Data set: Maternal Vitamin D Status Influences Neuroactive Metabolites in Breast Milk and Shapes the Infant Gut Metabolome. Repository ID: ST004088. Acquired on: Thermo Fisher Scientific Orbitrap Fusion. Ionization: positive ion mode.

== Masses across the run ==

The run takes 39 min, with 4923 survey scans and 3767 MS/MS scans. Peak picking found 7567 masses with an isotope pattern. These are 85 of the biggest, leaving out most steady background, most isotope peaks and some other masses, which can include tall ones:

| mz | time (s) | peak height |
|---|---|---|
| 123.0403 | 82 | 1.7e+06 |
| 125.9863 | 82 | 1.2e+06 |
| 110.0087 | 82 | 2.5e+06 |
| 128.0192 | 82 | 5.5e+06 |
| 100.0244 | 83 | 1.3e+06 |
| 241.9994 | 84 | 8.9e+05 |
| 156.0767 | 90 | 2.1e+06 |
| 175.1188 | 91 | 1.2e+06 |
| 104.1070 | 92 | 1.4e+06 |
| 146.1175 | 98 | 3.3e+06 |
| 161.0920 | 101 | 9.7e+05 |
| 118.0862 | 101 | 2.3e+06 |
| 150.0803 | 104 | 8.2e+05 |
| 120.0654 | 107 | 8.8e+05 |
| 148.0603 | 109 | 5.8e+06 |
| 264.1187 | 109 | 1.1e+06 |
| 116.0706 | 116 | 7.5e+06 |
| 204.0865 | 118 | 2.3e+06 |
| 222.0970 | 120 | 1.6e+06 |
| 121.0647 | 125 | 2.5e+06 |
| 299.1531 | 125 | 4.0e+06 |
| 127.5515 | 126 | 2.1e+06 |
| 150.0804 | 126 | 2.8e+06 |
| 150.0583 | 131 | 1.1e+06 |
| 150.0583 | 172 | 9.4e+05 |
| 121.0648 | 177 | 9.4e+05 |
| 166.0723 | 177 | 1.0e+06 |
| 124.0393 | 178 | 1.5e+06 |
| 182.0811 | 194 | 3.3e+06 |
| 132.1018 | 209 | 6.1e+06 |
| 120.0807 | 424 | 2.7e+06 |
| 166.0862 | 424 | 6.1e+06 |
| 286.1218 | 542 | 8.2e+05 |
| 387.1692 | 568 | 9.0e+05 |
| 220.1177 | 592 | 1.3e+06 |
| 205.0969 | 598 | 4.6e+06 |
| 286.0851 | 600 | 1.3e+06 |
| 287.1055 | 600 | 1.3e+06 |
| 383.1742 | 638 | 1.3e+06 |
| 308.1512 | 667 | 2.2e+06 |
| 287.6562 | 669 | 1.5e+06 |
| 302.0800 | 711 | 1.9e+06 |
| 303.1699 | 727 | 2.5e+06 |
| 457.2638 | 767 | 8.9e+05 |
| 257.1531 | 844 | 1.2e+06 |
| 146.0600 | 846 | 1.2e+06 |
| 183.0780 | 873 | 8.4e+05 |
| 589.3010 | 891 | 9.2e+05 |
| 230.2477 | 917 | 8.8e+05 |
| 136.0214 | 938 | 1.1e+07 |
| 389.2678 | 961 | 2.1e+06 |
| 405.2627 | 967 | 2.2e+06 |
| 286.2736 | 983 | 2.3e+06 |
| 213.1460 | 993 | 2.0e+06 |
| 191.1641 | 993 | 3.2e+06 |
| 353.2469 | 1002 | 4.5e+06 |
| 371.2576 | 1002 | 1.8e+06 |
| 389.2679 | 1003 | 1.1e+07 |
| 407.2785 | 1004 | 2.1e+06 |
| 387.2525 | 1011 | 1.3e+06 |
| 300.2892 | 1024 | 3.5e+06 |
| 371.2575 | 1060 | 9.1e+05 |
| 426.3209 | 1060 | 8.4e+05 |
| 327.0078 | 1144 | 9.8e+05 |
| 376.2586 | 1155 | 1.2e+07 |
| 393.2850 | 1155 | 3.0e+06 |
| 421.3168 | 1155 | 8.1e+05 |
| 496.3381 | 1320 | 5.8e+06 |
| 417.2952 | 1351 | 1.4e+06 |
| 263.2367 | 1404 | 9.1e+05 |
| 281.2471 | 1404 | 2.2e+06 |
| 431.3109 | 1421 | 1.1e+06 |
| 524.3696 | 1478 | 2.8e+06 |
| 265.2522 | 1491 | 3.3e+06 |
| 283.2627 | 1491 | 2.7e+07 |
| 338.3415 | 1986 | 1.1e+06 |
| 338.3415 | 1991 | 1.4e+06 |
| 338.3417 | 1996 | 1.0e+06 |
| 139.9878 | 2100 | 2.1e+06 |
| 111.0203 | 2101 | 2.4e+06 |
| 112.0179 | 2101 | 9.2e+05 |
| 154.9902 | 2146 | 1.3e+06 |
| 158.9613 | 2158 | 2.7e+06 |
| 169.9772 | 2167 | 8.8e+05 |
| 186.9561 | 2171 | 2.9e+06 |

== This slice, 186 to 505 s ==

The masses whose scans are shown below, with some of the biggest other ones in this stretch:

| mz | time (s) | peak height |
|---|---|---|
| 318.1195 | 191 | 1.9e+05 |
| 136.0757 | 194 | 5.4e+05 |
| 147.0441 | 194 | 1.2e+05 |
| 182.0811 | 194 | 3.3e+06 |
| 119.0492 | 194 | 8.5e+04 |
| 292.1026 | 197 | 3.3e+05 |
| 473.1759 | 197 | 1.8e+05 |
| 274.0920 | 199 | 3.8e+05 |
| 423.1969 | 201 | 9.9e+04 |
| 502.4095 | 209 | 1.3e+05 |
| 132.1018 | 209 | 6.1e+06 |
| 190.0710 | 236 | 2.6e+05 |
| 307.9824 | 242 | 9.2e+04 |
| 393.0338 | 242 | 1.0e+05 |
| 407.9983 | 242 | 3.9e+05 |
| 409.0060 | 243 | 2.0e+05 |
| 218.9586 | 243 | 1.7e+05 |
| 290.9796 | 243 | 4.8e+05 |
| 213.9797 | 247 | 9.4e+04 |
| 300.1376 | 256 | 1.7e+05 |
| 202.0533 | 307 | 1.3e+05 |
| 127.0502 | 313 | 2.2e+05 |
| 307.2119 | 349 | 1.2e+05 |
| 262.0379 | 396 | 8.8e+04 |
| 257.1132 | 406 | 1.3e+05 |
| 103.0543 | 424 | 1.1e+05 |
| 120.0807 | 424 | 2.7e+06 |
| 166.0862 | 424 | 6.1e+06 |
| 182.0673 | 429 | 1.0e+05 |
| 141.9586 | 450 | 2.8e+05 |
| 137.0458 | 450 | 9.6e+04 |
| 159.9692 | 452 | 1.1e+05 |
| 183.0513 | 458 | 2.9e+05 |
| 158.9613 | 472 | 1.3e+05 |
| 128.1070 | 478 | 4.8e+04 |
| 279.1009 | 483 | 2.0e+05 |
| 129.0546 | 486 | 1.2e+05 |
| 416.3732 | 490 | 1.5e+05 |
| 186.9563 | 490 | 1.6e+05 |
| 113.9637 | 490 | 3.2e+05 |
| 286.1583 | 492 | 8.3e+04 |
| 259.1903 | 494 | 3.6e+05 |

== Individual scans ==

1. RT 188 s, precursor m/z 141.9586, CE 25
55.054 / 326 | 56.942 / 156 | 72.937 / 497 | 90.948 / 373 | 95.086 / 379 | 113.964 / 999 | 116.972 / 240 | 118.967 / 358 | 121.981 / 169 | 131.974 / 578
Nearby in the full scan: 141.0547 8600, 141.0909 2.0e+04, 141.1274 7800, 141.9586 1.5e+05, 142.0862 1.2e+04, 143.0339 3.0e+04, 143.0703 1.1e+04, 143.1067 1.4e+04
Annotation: Likely inorganic or metal-containing ion. Confidence 0.80.

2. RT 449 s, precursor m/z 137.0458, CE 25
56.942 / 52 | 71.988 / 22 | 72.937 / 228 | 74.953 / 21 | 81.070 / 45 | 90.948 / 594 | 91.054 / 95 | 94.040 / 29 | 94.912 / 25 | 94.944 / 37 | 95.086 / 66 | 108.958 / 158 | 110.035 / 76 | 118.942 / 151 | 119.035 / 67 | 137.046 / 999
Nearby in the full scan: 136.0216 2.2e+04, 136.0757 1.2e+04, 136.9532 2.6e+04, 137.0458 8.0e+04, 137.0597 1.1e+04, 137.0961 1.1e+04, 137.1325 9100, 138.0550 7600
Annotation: Ion formula probably C5H5N4O+.

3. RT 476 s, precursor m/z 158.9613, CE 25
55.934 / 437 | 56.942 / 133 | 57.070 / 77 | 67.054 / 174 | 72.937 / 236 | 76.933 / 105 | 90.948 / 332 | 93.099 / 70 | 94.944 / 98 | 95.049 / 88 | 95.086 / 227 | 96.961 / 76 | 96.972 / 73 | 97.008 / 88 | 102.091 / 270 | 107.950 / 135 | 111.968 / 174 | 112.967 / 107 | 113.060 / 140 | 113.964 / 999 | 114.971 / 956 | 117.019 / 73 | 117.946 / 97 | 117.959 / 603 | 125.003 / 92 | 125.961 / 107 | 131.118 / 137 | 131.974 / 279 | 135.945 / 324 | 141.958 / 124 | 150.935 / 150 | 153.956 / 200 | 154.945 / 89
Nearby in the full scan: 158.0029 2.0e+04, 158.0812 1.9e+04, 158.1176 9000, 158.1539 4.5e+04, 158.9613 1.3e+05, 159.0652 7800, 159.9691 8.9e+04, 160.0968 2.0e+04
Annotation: Likely salt cluster ion. Confidence 0.80.

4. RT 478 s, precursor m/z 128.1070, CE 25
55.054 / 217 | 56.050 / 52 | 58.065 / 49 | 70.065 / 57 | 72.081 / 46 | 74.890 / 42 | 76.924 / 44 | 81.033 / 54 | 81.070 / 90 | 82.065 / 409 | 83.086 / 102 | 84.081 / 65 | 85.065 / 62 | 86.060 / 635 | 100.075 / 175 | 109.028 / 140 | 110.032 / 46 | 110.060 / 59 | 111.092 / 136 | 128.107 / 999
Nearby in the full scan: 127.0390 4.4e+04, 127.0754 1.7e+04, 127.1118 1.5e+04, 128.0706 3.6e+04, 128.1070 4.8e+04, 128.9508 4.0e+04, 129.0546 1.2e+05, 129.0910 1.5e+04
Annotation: Ion formula C7H14NO+; adduct and structure open. Confidence 0.99.
Fragment ions: 55.054 C4H7+ (loss of C3H7NO) | 56.050 C3H6N+ (loss of C4H8O) | 58.065 C3H8N+ (loss of C4H6O) | 70.065 C4H8N+ (loss of C3H6O) | 72.081 C4H10N+ (loss of C3H4O) | 81.070 C6H9+ (loss of CH5NO) | 82.065 C5H8N+ (loss of C2H6O) | 83.086 C6H11+ (loss of CH3NO) | 84.081 C5H10N+ (loss of C2H4O) | 85.065 C5H9O+ (loss of C2H5N) | 86.060 C4H8NO+ (loss of C3H6) | 100.075 C5H10NO+ (loss of C2H4) | 128.107 C7H14NO+ (precursor)

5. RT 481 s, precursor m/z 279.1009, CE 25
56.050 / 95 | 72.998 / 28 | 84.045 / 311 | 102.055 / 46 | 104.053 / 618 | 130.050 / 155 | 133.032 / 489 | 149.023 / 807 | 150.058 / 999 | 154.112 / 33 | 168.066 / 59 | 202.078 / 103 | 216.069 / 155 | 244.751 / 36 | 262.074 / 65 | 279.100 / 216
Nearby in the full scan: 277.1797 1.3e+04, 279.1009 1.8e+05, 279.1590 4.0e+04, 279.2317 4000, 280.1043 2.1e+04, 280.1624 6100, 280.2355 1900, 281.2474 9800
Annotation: Level 3: C10H18N2O5S | [M+H]+ | gamma-Glutamylmethionine or isomer | CSCCC(NC(=O)CCC(N)C(=O)O)C(=O)O. Belongs to Organic acids and derivatives / Carboxylic acids and derivatives.
Fragment ions: 56.050 C3H6N+ | 84.045 C4H6NO+ (loss of C6H13NO4S) | 102.055 C4H8NO2+ (loss of C6H11NO3S) | 104.053 C4H10NS+ (loss of C6H9NO5) | 130.050 C5H8NO3+ (loss of C5H11NO2S) | 133.032 C5H9O2S+ (loss of C5H10N2O3) | 150.058 C5H12NO2S+ (loss of C5H7NO3) | 168.066 C8H10NO3+ | 216.069 C9H14NO3S+ (loss of CH5NO2) | 262.074 C10H16NO5S+ (loss of NH3) | 279.100 C10H19N2O5S+ (precursor)

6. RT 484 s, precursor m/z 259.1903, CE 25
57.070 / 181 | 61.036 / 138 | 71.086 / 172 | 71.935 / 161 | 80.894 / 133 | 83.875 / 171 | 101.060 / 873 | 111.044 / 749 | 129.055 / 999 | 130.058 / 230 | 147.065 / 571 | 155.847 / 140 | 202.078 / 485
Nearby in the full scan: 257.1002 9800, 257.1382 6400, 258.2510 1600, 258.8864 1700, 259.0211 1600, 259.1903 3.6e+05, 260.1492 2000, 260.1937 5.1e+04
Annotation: Likely Mono(2-ethylhexyl) adipate, CCCCC(CC)COC(=O)CCCCC(=O)O or a close isomer (C14H26O4, [M+H]+). Confidence 0.79. Class: Fatty Acyls.
Fragment ions: 57.070 C4H9+ | 71.086 C5H11+ (loss of C9H16O4) | 101.060 C5H9O2+ (loss of C9H18O2) | 111.044 C6H7O2+ | 129.055 C6H9O3+ (loss of C8H18O) | 147.065 C6H11O4+ (loss of C8H16)
Chance of each structure for C14H26O4 [M+H]+: Mono(2-ethylhexyl) adipate, CCCCC(CC)COC(=O)CCCCC(=O)O (19%) | Diisobutyl adipate, CC(C)COC(=O)CCCCC(=O)OCC(C)C (4%) | none of these (77%)

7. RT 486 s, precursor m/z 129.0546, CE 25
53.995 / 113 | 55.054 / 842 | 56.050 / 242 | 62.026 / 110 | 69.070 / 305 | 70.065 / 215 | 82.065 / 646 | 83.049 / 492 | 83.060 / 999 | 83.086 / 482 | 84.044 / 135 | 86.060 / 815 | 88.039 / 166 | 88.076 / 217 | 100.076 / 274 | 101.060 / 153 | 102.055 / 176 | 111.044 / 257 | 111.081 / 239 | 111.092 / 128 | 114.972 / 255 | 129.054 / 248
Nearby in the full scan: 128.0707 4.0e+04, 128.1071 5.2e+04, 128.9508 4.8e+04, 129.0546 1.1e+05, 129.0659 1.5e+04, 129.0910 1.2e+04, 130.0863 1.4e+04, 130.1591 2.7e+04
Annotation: Neutral losses: H2O to 111.044, CO to 101.060, CH2O2 to 83.049, C2H2O3 to 55.054. Fragments with one fitting formula: 111.044 C6H7O2+, 101.060 C5H9O2+, 88.039 C3H6NO2+, 84.044 C4H6NO+, 83.060 C4H7N2+, 83.049 C5H7O+, 69.070 C5H9+, 56.050 C3H6N+, 55.054 C4H7+.

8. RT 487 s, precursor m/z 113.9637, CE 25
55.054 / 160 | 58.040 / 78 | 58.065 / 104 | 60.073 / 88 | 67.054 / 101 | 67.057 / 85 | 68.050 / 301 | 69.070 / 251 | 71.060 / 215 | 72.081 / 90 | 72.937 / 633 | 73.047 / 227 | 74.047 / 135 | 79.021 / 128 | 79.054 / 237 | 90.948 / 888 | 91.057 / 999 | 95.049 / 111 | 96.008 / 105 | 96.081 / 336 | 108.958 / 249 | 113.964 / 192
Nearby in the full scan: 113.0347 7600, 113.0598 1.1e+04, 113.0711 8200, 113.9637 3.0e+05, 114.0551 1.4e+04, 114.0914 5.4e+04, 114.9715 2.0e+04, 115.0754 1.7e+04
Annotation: No confident match or formula.

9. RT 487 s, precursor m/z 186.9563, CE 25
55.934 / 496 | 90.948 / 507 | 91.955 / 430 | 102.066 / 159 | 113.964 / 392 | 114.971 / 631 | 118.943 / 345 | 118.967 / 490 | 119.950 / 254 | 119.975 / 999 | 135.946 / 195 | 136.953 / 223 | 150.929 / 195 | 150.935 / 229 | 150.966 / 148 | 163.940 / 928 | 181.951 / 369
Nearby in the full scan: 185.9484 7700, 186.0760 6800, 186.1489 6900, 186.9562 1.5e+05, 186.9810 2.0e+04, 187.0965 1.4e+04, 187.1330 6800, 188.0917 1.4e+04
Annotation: Likely inorganic or metal-containing ion. Confidence 0.80.

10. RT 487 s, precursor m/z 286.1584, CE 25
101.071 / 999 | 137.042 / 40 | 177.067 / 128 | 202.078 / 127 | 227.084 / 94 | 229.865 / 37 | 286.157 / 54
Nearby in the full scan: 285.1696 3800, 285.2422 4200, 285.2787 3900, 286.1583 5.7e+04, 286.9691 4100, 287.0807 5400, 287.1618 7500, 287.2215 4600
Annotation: Ranked ion formulas (unconfirmed): C13H24N3O2S+, score 0.68. Top candidate: [M+H]+ of C13H23N3O2S. If C13H24N3O2S+: peaks explained: 227.084 C10H15N2O2S+, 137.042 C8H9S+, 101.071 C4H9N2O+.

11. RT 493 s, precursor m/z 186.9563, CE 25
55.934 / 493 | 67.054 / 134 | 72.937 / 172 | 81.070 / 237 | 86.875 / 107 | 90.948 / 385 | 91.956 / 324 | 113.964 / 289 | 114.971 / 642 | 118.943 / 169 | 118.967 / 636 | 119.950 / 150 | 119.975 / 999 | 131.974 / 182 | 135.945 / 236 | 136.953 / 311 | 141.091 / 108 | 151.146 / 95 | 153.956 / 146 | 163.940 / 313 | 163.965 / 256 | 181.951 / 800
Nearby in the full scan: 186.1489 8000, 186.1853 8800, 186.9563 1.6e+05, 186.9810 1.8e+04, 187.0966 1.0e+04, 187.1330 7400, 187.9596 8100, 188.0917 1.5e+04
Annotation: Likely inorganic or metal-containing ion. Confidence 0.80.

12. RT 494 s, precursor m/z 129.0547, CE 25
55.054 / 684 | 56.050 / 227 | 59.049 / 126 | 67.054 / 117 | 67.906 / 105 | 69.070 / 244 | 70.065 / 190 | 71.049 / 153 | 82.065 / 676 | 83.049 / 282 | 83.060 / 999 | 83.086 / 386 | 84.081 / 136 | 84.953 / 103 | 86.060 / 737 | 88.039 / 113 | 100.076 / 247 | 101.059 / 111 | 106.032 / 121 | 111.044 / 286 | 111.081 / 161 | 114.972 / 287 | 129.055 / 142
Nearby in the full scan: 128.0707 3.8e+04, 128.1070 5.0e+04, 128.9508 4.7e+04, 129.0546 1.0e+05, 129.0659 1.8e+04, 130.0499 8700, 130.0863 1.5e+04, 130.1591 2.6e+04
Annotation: Neutral losses: H2O to 111.044, CO to 101.059, CH2O2 to 83.049, C2H2O3 to 55.054. Fragments with one fitting formula: 111.044 C6H7O2+, 101.059 C5H9O2+, 88.039 C3H6NO2+, 83.060 C4H7N2+, 83.049 C5H7O+, 71.049 C4H7O+, 69.070 C5H9+, 67.054 C5H7+, 59.049 C3H7O+, 56.050 C3H6N+, 55.054 C4H7+.

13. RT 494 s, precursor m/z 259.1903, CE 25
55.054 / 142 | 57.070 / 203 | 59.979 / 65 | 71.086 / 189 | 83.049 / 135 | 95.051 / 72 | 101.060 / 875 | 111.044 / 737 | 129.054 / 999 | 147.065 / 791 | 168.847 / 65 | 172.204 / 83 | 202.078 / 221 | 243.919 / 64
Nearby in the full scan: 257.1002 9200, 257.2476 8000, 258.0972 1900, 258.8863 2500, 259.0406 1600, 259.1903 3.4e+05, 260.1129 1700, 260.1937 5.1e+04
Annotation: Likely Mono(2-ethylhexyl) adipate, CCCCC(CC)COC(=O)CCCCC(=O)O or a close isomer (C14H26O4, [M+H]+). Confidence 0.82. Class: Fatty Acyls.
Fragment ions: 55.054 C4H7+ | 57.070 C4H9+ | 71.086 C5H11+ (loss of C9H16O4) | 83.049 C5H7O+ (loss of C9H20O3) | 101.060 C5H9O2+ (loss of C9H18O2) | 111.044 C6H7O2+ | 129.054 C6H9O3+ (loss of C8H18O) | 147.065 C6H11O4+ (loss of C8H16)
Chance of each structure for C14H26O4 [M+H]+: Mono(2-ethylhexyl) adipate, CCCCC(CC)COC(=O)CCCCC(=O)O (20%) | Diisobutyl adipate, CC(C)COC(=O)CCCCC(=O)OCC(C)C (4%) | none of these (76%)

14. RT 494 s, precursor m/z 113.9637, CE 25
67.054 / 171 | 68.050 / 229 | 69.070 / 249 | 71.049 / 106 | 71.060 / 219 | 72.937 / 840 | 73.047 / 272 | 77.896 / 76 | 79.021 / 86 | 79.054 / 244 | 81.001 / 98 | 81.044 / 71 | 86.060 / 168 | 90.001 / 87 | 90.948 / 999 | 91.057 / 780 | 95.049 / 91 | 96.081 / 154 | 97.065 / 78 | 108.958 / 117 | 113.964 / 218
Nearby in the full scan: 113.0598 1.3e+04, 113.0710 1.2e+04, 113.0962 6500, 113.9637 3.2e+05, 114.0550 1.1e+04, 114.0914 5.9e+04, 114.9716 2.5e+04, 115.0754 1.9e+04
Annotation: No annotation.

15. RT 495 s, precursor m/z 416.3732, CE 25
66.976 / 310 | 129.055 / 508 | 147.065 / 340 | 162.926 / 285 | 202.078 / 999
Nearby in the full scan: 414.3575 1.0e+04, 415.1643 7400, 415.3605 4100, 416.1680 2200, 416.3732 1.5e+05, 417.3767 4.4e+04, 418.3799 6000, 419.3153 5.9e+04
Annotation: Ion formula probably C24H50NO4+. This scan alone may not settle the call.

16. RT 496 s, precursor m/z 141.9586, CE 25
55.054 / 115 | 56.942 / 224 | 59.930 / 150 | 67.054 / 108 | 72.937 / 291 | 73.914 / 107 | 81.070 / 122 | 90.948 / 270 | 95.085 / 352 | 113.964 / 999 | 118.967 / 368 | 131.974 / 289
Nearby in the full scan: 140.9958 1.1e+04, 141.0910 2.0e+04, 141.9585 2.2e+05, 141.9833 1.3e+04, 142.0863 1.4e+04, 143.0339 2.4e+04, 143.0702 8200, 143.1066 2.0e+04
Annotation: Likely inorganic or metal-containing ion. Confidence 0.80.

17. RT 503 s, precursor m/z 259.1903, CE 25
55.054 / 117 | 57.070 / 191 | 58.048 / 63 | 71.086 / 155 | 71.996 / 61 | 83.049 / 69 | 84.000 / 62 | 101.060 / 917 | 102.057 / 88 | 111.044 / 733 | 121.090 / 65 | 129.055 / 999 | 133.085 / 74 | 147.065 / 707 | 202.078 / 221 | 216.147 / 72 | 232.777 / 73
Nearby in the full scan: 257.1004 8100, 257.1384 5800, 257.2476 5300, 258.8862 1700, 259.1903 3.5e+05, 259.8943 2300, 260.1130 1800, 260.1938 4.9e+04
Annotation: Likely Mono(2-ethylhexyl) adipate, CCCCC(CC)COC(=O)CCCCC(=O)O or a close isomer (C14H26O4, [M+H]+). Confidence 0.82. Class: Fatty Acyls.
Fragment ions: 55.054 C4H7+ | 57.070 C4H9+ | 71.086 C5H11+ (loss of C9H16O4) | 83.049 C5H7O+ (loss of C9H20O3) | 101.060 C5H9O2+ (loss of C9H18O2) | 111.044 C6H7O2+ | 129.055 C6H9O3+ (loss of C8H18O) | 147.065 C6H11O4+ (loss of C8H16)
Chance of each structure for C14H26O4 [M+H]+: Mono(2-ethylhexyl) adipate, CCCCC(CC)COC(=O)CCCCC(=O)O (20%) | Diisobutyl adipate, CC(C)COC(=O)CCCCC(=O)OCC(C)C (4%) | none of these (76%)

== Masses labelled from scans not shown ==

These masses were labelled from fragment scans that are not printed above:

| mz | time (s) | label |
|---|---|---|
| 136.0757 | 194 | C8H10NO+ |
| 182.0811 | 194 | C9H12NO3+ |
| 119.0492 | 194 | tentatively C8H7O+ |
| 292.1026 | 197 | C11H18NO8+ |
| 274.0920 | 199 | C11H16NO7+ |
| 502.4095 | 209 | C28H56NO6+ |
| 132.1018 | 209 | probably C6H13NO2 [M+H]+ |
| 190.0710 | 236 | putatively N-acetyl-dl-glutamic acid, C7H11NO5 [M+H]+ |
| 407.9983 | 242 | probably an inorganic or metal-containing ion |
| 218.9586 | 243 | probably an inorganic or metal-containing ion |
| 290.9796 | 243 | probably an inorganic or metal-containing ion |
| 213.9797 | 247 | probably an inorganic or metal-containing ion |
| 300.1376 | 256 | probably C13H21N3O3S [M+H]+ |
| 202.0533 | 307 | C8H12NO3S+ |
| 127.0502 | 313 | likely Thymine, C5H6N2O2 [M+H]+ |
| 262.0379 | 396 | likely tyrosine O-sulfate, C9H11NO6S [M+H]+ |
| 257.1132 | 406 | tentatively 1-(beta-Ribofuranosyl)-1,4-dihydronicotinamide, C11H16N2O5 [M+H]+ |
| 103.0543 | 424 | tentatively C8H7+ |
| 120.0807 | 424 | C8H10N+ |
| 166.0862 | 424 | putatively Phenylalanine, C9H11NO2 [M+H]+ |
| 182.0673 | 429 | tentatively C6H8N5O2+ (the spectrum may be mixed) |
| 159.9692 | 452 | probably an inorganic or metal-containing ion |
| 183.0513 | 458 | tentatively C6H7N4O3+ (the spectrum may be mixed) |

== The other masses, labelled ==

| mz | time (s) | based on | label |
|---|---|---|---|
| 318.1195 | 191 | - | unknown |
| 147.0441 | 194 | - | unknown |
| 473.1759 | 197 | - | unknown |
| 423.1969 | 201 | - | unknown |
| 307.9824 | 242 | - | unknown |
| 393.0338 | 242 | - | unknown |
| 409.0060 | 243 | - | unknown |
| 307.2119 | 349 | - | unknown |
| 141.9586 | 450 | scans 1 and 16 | probably an inorganic or metal-containing ion |
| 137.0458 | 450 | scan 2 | tentatively C5H5N4O+ |
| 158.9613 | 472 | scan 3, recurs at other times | probably a salt cluster ion (perhaps background, or a peak's tail) |
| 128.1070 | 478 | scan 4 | C7H14NO+ |
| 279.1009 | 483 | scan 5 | tentatively gamma-Glutamylmethionine or an isomer, C10H18N2O5S [M+H]+ |
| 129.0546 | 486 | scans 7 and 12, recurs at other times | unknown (perhaps background, or a peak's tail) |
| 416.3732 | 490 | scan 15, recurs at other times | tentatively C24H50NO4+ (perhaps background, or a peak's tail) |
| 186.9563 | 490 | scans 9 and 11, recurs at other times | probably an inorganic or metal-containing ion (perhaps background, or a peak's tail) |
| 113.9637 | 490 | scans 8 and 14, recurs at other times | unknown (perhaps background, or a peak's tail) |
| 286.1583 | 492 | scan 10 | unknown |
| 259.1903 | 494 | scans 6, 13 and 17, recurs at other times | likely Mono(2-ethylhexyl) adipate or an isomer, C14H26O4 [M+H]+, usually a lab contaminant (perhaps background, or a peak's tail) |